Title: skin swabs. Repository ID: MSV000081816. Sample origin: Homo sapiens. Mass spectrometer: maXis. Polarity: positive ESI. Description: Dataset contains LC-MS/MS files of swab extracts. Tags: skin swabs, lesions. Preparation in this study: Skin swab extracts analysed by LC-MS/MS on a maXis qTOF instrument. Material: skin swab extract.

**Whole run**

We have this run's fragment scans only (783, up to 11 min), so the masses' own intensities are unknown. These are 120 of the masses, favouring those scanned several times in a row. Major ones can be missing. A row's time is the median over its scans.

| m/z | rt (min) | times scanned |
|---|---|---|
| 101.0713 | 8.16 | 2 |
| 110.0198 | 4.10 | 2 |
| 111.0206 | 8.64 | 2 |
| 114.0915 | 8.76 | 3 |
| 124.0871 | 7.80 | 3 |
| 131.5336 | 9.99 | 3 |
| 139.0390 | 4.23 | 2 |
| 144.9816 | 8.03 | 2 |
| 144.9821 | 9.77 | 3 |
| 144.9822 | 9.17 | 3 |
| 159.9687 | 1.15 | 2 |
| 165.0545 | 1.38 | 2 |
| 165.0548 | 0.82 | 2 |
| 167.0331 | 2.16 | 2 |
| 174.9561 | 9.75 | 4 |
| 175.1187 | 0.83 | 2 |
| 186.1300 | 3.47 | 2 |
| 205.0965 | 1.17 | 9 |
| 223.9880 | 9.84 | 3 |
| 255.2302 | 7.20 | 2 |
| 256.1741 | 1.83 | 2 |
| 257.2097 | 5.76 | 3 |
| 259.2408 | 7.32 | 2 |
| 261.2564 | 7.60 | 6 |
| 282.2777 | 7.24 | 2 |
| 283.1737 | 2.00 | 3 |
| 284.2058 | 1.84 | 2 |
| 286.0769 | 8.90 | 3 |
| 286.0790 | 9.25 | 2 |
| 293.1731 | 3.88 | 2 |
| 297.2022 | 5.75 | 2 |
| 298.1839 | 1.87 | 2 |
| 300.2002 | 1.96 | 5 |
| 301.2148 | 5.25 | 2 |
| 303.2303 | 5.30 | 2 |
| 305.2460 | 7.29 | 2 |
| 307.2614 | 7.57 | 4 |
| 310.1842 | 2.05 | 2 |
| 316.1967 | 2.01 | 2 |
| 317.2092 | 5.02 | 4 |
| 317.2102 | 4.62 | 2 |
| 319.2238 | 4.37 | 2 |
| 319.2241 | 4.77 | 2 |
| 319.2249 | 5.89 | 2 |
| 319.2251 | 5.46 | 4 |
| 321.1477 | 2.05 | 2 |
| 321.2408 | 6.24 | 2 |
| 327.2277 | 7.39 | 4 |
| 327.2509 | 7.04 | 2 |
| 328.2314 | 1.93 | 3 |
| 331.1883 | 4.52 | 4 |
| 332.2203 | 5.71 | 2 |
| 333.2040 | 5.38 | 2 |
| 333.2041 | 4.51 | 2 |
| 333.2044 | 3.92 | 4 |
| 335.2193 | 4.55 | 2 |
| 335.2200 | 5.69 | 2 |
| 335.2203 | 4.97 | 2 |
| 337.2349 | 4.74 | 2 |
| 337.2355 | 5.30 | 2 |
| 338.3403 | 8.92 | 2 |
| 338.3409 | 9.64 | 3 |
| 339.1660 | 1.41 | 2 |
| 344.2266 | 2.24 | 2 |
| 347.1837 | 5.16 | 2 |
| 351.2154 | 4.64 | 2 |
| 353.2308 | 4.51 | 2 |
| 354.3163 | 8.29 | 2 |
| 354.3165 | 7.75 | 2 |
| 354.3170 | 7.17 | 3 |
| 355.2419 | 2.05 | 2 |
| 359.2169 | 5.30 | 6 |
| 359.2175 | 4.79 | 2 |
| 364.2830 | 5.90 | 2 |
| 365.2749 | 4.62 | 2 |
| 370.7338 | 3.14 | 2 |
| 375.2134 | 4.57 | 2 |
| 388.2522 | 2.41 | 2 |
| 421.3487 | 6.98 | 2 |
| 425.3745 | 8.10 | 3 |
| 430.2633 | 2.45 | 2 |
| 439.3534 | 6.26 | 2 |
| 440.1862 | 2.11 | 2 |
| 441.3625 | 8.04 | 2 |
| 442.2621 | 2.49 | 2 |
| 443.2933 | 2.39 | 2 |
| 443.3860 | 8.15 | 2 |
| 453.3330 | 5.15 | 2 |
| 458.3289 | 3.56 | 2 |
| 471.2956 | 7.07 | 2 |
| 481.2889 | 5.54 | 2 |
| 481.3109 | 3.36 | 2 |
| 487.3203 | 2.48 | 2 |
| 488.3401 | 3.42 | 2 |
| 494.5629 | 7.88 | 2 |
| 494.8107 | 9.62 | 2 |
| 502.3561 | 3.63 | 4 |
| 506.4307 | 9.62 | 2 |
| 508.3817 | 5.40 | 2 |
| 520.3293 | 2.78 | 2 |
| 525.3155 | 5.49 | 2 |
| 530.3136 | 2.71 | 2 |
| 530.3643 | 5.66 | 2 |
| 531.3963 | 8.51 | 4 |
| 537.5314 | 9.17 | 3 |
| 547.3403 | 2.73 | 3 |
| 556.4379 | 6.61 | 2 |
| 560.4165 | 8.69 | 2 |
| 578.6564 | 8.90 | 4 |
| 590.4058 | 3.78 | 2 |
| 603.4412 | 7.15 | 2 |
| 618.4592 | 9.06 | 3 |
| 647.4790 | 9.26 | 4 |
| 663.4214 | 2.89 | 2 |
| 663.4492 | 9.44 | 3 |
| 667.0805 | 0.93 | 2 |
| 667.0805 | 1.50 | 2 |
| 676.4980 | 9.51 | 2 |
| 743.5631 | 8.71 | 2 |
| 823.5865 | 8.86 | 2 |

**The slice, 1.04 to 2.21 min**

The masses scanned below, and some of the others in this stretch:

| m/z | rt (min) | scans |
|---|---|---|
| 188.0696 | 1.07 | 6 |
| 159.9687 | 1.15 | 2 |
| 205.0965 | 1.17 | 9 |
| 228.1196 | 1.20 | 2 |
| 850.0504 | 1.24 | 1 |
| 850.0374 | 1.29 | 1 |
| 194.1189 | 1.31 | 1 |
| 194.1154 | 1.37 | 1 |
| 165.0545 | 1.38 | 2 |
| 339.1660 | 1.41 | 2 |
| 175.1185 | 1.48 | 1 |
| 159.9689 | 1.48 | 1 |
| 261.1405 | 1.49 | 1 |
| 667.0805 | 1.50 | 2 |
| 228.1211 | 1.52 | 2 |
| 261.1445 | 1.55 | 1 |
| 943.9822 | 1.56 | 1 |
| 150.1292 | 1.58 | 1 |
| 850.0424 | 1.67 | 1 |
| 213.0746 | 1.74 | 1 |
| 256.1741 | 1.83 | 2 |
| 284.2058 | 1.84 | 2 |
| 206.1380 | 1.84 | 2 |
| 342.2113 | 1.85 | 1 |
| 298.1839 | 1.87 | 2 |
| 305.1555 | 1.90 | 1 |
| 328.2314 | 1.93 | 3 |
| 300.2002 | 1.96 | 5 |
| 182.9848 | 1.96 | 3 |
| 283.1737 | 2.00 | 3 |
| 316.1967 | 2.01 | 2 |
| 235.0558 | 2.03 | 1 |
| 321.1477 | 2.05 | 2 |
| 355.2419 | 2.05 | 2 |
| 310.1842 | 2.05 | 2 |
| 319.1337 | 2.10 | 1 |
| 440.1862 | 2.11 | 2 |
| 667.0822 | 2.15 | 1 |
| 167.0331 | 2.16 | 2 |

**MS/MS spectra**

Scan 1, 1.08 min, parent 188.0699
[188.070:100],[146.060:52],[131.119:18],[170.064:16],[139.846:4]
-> Composition C11H10NO2+; not identified further. Confidence 0.96.
Assigned peaks: 188.070: precursor | 146.060: C9H8NO+ loss of C2H2O

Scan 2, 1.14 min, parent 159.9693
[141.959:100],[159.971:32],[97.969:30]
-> Tentative composition C4H2NO4S+. A better scan would help confirm this. Confidence 0.80.
Assigned peaks: 159.971: precursor | 141.959: C4NO3S+ loss of H2O | 97.969: C3NOS+ loss of CH2O3

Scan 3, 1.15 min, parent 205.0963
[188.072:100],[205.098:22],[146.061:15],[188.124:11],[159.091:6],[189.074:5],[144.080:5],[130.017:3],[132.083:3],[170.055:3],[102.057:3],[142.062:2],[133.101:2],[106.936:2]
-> Putatively Tryptophan (C11H12N2O2, [M+H]+): NC(Cc1c[nH]c2ccccc12)C(=O)O Could also be O=C(O)CNCc1c[nH]c2ccccc12. Compound class: Indoles and derivatives.
Assigned peaks: 205.098: precursor | 188.072: C11H10NO2+ loss of NH3 | 159.091: C10H11N2+ loss of CH2O2 | 146.061: C9H8NO+ loss of C2H5NO | 144.080: C10H10N+ loss of CH3NO2

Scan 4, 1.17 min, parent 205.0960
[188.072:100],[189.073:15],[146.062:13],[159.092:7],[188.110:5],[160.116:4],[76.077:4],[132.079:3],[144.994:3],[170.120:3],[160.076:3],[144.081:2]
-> Likely Tryptophan, NC(Cc1c[nH]c2ccccc12)C(=O)O (C11H12N2O2, [M+H]+). Confidence 0.81. Likely class: Indoles and derivatives.
Possible structures for C11H12N2O2 [M+H]+ (probability): Tryptophan, NC(Cc1c[nH]c2ccccc12)C(=O)O: 81% | none of these: 19%
Assigned peaks: 188.072: C11H10NO2+ loss of NH3 | 159.092: C10H11N2+ tryptophan immonium

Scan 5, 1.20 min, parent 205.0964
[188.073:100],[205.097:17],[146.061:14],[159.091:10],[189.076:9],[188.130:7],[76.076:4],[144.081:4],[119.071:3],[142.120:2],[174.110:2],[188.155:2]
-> Likely Tryptophan, NC(Cc1c[nH]c2ccccc12)C(=O)O (C11H12N2O2, [M+H]+). Confidence 0.77. Likely class: Indoles and derivatives.
Possible structures for C11H12N2O2 [M+H]+ (probability): Tryptophan, NC(Cc1c[nH]c2ccccc12)C(=O)O: 77% | none of these: 23%
Assigned peaks: 205.097: precursor | 188.073: C11H10NO2+ loss of NH3 | 159.091: C10H11N2+ tryptophan immonium | 146.061: C9H8NO+ loss of C2H5NO

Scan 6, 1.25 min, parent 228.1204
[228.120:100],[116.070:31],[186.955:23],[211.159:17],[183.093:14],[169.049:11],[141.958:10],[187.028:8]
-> Composition C9H19NNaO4+; not identified further. Another ion of the same compound would help confirm this.

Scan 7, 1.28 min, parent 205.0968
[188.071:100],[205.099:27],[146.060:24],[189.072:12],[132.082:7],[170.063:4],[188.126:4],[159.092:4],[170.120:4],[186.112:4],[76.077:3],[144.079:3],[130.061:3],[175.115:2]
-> C11H12N2O2, seen as [M+H]+. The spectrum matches Tryptophan, NC(Cc1c[nH]c2ccccc12)C(=O)O (MSI level 2). Could also be O=C(O)CNCc1c[nH]c2ccccc12. Compound class: Organoheterocyclic compounds / Indoles and derivatives.
Assigned peaks: 188.071: C11H10NO2+ loss of NH3 | 159.092: C10H11N2+ loss of CH2O2 | 146.060: C9H8NO+ loss of C2H5NO | 144.079: C10H10N+ loss of CH3NO2 | 132.082: C9H10N+ loss of C2H3NO2

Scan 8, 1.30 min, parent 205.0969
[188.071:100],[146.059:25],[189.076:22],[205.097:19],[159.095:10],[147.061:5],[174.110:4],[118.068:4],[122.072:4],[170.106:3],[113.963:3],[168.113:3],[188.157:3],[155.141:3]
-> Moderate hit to Tryptophan, c1cccc2[nH]cc(CC(N)C(=O)O)c12; C11H12N2O2 as [M+H]+. The formula is firmer than the structure. Ambiguous: O=C(O)CNCc1c[nH]c2ccccc12 fits too.
Assigned peaks: 205.097: precursor | 188.071: C11H10NO2+ loss of NH3 | 146.059: C9H8NO+ loss of C2H5NO

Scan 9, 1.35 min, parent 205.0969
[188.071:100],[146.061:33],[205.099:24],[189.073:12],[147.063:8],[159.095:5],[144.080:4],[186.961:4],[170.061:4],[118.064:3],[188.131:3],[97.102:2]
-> Level 2: Tryptophan | C11H12N2O2 | [M+H]+ | NC(Cc1c[nH]c2ccccc12)C(=O)O Could also be O=C(O)CNCc1c[nH]c2ccccc12.
Assigned peaks: 205.099: precursor | 188.071: C11H10NO2+ loss of NH3 | 170.061: C11H8NO+ loss of H2O + NH3 | 146.061: C9H8NO+ loss of C2H5NO | 144.080: C10H10N+ loss of CH3NO2 | 118.064: C8H8N+ loss of C3H5NO2

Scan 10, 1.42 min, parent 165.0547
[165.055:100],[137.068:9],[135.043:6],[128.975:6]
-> Tentative composition C9H9O3+. A better scan would help confirm this.

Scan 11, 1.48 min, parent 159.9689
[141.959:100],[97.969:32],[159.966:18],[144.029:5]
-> Tentative composition C4H2NO4S+. Confidence 0.51.
Assigned peaks: 141.959: C4NO3S+ loss of H2O | 97.969: C3NOS+ loss of CH2O3

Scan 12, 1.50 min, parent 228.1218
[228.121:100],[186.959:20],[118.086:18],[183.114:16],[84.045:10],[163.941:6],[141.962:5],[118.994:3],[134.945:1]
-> Composition C9H19NNaO4+; not identified further. Another ion of the same compound would help confirm this.

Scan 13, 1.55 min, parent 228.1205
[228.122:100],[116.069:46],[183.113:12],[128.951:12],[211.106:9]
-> C9H19NNaO4+; most likely C9H19NO4 as [M+Na]+. No structure assigned. Another ion of the same compound would help confirm this. Confidence 0.90.
Assigned peaks: 228.122: precursor | 116.069: C5H10NO2+

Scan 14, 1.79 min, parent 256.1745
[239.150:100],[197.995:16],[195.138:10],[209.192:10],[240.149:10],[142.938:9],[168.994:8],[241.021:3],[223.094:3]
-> Likely pentaethylene glycol, OCCOCCOCCOCCOCCO (C10H22O6, [M+NH4]+). A better scan would help confirm this. Confidence 0.82.
Possible structures for C10H22O6 [M+NH4]+ (probability): pentaethylene glycol, OCCOCCOCCOCCOCCO: 82% | none of these: 18%
Assigned peaks: 239.150: C10H23O6+ loss of NH3

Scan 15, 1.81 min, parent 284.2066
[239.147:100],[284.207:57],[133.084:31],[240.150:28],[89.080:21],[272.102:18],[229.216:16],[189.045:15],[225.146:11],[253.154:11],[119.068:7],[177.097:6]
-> C12H30NO6+; most likely C12H26O6 as [M+NH4]+. No structure assigned. Confidence 0.86. Likely class: Organooxygen compounds. A better scan would help confirm this.
Possible structures for C12H26O6 [M+NH4]+ (probability): 3,6,9,12,15-Pentaoxaheptadecan-1-ol, CCOCCOCCOCCOCCOCCO: 49% | none of these: 51%
Assigned peaks: 284.207: precursor | 239.147: C10H23O6+ loss of C2H7N | 133.084: C6H13O3+

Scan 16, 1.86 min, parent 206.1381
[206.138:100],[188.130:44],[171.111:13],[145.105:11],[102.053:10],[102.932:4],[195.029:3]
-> [M+H]+ of C9H19NO4; best candidate, uncertain: Dexpanthenol, CC(C)(CO)C(O)C(=O)NCCCO. Confidence 0.52.
Possible structures for C9H19NO4 [M+H]+ (probability): Dexpanthenol, CC(C)(CO)C(O)C(=O)NCCCO: 52% | none of these: 48%
Assigned peaks: 206.138: precursor | 188.130: C9H18NO3+ loss of H2O | 102.053: C4H8NO2+

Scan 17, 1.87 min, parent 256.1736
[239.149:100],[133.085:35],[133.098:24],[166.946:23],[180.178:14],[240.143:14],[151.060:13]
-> Likely pentaethylene glycol, OCCOCCOCCOCCOCCO (C10H22O6, [M+NH4]+). A better scan would help confirm this. Confidence 0.82.
Possible structures for C10H22O6 [M+NH4]+ (probability): pentaethylene glycol, OCCOCCOCCOCCOCCO: 82% | none of these: 18%
Assigned peaks: 240.143: C9H22NO6+ loss of CH4 | 239.149: C10H23O6+ loss of NH3 | 133.085: C6H13O3+ (piece *CCOCCOCCO)

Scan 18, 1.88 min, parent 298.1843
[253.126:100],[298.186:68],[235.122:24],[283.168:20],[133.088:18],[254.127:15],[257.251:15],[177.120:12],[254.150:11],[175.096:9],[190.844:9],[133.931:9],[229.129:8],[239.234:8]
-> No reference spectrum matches. Formula: undetermined. Neutral losses: C2H7N to 253.126.

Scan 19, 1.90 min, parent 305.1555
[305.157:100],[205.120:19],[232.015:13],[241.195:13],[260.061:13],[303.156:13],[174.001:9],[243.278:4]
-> Tentative composition C12H26NaO7+. Another ion of the same compound would help confirm this.

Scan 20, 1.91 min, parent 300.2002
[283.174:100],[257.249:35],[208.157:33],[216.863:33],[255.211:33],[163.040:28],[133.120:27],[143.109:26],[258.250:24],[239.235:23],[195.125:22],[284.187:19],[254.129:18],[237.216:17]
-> Composition C12H30NO7+; not identified further. A better scan would help confirm this. Much of the strong signal is not assigned to this ion.

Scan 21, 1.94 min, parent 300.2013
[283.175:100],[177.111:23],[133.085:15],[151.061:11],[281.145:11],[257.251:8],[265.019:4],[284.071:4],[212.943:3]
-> Composition C12H30NO7+; not identified further. Another ion of the same compound would help confirm this. Confidence 0.92.
Assigned peaks: 283.175: C12H27O7+ loss of NH3 | 151.061: C5H11O5+ | 133.085: C6H13O3+

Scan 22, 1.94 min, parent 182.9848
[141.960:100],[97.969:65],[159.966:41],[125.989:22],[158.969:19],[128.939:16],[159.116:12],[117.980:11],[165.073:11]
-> Reads as iron adduct ion (FeC5H7N2O2+). Confidence 0.70.

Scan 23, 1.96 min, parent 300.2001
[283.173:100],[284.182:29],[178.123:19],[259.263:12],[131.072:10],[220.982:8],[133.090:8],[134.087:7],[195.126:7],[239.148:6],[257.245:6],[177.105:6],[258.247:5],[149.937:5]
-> Tentative composition C12H30NO7+. Another ion of the same compound would help confirm this. Confidence 0.81.
Assigned peaks: 283.173: C12H27O7+ loss of NH3 | 239.148: C10H23O6+ loss of C2H7NO | 131.072: C6H11O3+

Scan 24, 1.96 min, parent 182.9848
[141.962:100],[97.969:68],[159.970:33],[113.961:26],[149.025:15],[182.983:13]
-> Likely inorganic or metal-containing ion. Confidence 0.80.

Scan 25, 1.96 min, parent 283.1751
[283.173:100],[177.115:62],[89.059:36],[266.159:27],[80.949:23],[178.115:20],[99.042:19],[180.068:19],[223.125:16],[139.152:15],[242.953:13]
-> Composition C12H27O7+; not identified further. A better scan would help confirm this. Much of the strong signal is not assigned to this ion.

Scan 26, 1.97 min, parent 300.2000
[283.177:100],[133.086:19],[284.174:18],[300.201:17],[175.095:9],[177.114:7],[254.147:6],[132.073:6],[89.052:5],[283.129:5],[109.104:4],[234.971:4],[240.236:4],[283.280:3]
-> Tentative composition C12H30NO7+. Another ion of the same compound would help confirm this. Confidence 0.81.
Assigned peaks: 300.201: precursor | 283.177: C12H27O7+ loss of NH3 | 133.086: C6H13O3+

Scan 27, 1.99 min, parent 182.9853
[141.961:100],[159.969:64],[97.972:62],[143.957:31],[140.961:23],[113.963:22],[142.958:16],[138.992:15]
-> Likely inorganic or metal-containing ion. Confidence 0.80.

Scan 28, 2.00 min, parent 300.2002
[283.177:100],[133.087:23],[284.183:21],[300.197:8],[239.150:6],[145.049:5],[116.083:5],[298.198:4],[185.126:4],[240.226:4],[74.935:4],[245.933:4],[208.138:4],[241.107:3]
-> Likely Hexaethylene glycol, OCCOCCOCCOCCOCCOCCO (C12H26O7, [M+NH4]+). Confidence 0.82.
Possible structures for C12H26O7 [M+NH4]+ (probability): Hexaethylene glycol, OCCOCCOCCOCCOCCOCCO: 82% | none of these: 18%
Assigned peaks: 283.177: C12H27O7+ loss of NH3 | 239.150: C10H23O6+ (piece *OCCOCCOCCOCCOCCO) | 145.049: C6H9O4+ | 133.087: C6H13O3+ (piece *CCOCCOCCO)

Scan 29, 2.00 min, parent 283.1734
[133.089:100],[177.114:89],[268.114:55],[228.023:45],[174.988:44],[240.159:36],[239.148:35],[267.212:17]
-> Appears at about the same time as scan 28, and the two masses fit one molecule, C12H26O7, as [M+NH4]+ there and [M+H]+ here. So this ion is probably C12H27O7+.

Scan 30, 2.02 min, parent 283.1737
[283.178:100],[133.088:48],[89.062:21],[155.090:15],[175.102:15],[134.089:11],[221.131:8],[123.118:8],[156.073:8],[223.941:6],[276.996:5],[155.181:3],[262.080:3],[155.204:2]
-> Comes out with scan 28, and together they fit one molecule, C12H26O7, as [M+NH4]+ there and [M+H]+ here. That would make the ion C12H27O7+.

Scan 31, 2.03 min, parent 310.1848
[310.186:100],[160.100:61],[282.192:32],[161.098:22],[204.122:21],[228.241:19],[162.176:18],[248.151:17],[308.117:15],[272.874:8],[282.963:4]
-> Composition C13H28NO7+; not identified further. A better scan would help confirm this.

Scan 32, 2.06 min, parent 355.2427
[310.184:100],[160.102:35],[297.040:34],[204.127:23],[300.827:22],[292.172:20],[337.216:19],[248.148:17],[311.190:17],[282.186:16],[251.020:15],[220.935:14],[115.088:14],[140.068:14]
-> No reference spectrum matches. Formula: undetermined. Neutral losses: C2H7N to 310.184. Fragments with one fitting formula: 115.088 C5H11N2O+.

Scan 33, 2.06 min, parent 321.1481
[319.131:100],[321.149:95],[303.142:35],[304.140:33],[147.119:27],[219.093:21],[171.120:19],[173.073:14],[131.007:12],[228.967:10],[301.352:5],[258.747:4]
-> Tentative composition C19H22NaO3+. Another ion of the same compound would help confirm this.

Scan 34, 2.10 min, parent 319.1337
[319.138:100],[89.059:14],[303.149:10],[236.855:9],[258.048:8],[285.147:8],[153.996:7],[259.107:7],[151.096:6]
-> Composition C12H24NaO8+; not identified further. Another ion of the same compound would help confirm this.

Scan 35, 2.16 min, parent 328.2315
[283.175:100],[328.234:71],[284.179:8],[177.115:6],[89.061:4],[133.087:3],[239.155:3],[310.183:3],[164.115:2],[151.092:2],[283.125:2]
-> [M+NH4]+ of C14H30O7; best candidate, uncertain: CCOCCOCCOCCOCCOCCOCCO. A better scan would help confirm this. Confidence 0.57.
Possible structures for C14H30O7 [M+NH4]+ (probability): CCOCCOCCOCCOCCOCCOCCO: 57% | none of these: 43%
Assigned peaks: 328.234: precursor | 283.175: C12H27O7+ loss of C2H7N

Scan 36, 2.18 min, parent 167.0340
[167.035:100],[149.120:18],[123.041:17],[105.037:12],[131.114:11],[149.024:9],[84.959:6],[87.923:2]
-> C8H7O4+; most likely C8H6O4 as [M+H]+. No structure assigned.

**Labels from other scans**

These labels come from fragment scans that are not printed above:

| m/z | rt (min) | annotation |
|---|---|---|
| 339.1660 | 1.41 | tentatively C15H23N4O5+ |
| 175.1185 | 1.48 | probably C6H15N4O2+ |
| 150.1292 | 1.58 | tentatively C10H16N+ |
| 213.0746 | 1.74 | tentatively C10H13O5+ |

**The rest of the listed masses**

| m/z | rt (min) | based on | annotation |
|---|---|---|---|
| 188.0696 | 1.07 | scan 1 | C11H10NO2+ |
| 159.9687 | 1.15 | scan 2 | tentatively C4H2NO4S+ |
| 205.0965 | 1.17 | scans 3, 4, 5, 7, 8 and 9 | putatively Tryptophan or an isomer, C11H12N2O2 [M+H]+ |
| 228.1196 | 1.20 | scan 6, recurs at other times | probably C9H19NNaO4+ (perhaps background, or a peak's tail) |
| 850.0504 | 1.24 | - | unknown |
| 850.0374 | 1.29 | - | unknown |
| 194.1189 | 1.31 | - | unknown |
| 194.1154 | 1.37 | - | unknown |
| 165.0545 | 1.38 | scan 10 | tentatively C9H9O3+ |
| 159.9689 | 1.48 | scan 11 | tentatively C4H2NO4S+ |
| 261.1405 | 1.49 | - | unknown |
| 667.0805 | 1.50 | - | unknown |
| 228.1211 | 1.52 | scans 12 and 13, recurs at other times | probably C9H19NO4 [M+Na]+ (perhaps background, or a peak's tail) |
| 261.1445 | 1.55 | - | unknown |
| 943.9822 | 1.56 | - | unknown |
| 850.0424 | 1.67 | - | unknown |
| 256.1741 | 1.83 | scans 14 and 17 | likely pentaethylene glycol, C10H22O6 [M+NH4]+, usually a lab contaminant |
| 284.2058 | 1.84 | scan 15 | probably C12H26O6 [M+NH4]+ |
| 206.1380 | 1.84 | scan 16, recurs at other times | tentatively Dexpanthenol, C9H19NO4 [M+H]+ (perhaps background, or a peak's tail) |
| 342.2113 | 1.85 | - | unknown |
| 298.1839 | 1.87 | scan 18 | unknown |
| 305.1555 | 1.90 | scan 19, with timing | probably [M+Na]+ of the molecule that gives 300.2002 (likely Hexaethylene glycol), usually a lab contaminant |
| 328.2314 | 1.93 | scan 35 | tentatively CCOCCOCCOCCOCCOCCOCCO, C14H30O7 [M+NH4]+, usually a lab contaminant |
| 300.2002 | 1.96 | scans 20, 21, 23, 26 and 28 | likely Hexaethylene glycol, C12H26O7 [M+NH4]+, usually a lab contaminant |
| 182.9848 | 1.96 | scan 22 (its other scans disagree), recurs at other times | probably an iron adduct ion (perhaps background, or a peak's tail) |
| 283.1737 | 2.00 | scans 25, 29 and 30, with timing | probably [M+H]+ of the molecule that gives 300.2002 (likely Hexaethylene glycol), usually a lab contaminant |
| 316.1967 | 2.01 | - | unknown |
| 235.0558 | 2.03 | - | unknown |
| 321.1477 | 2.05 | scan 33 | tentatively C19H22NaO3+ |
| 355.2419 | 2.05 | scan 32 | unknown |
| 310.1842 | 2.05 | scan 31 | probably C13H28NO7+ |
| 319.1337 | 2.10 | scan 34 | probably C12H24NaO8+ |
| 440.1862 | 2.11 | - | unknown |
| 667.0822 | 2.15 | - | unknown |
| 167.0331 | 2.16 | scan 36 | probably C8H6O4 [M+H]+ |

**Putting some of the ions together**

- At 1.96 min, 3 masses probably come from one molecule, likely Hexaethylene glycol (C12H26O7), usually a lab contaminant: 300.2002 [M+NH4]+, 283.1737 [M+H]+ and 305.1555 [M+Na]+.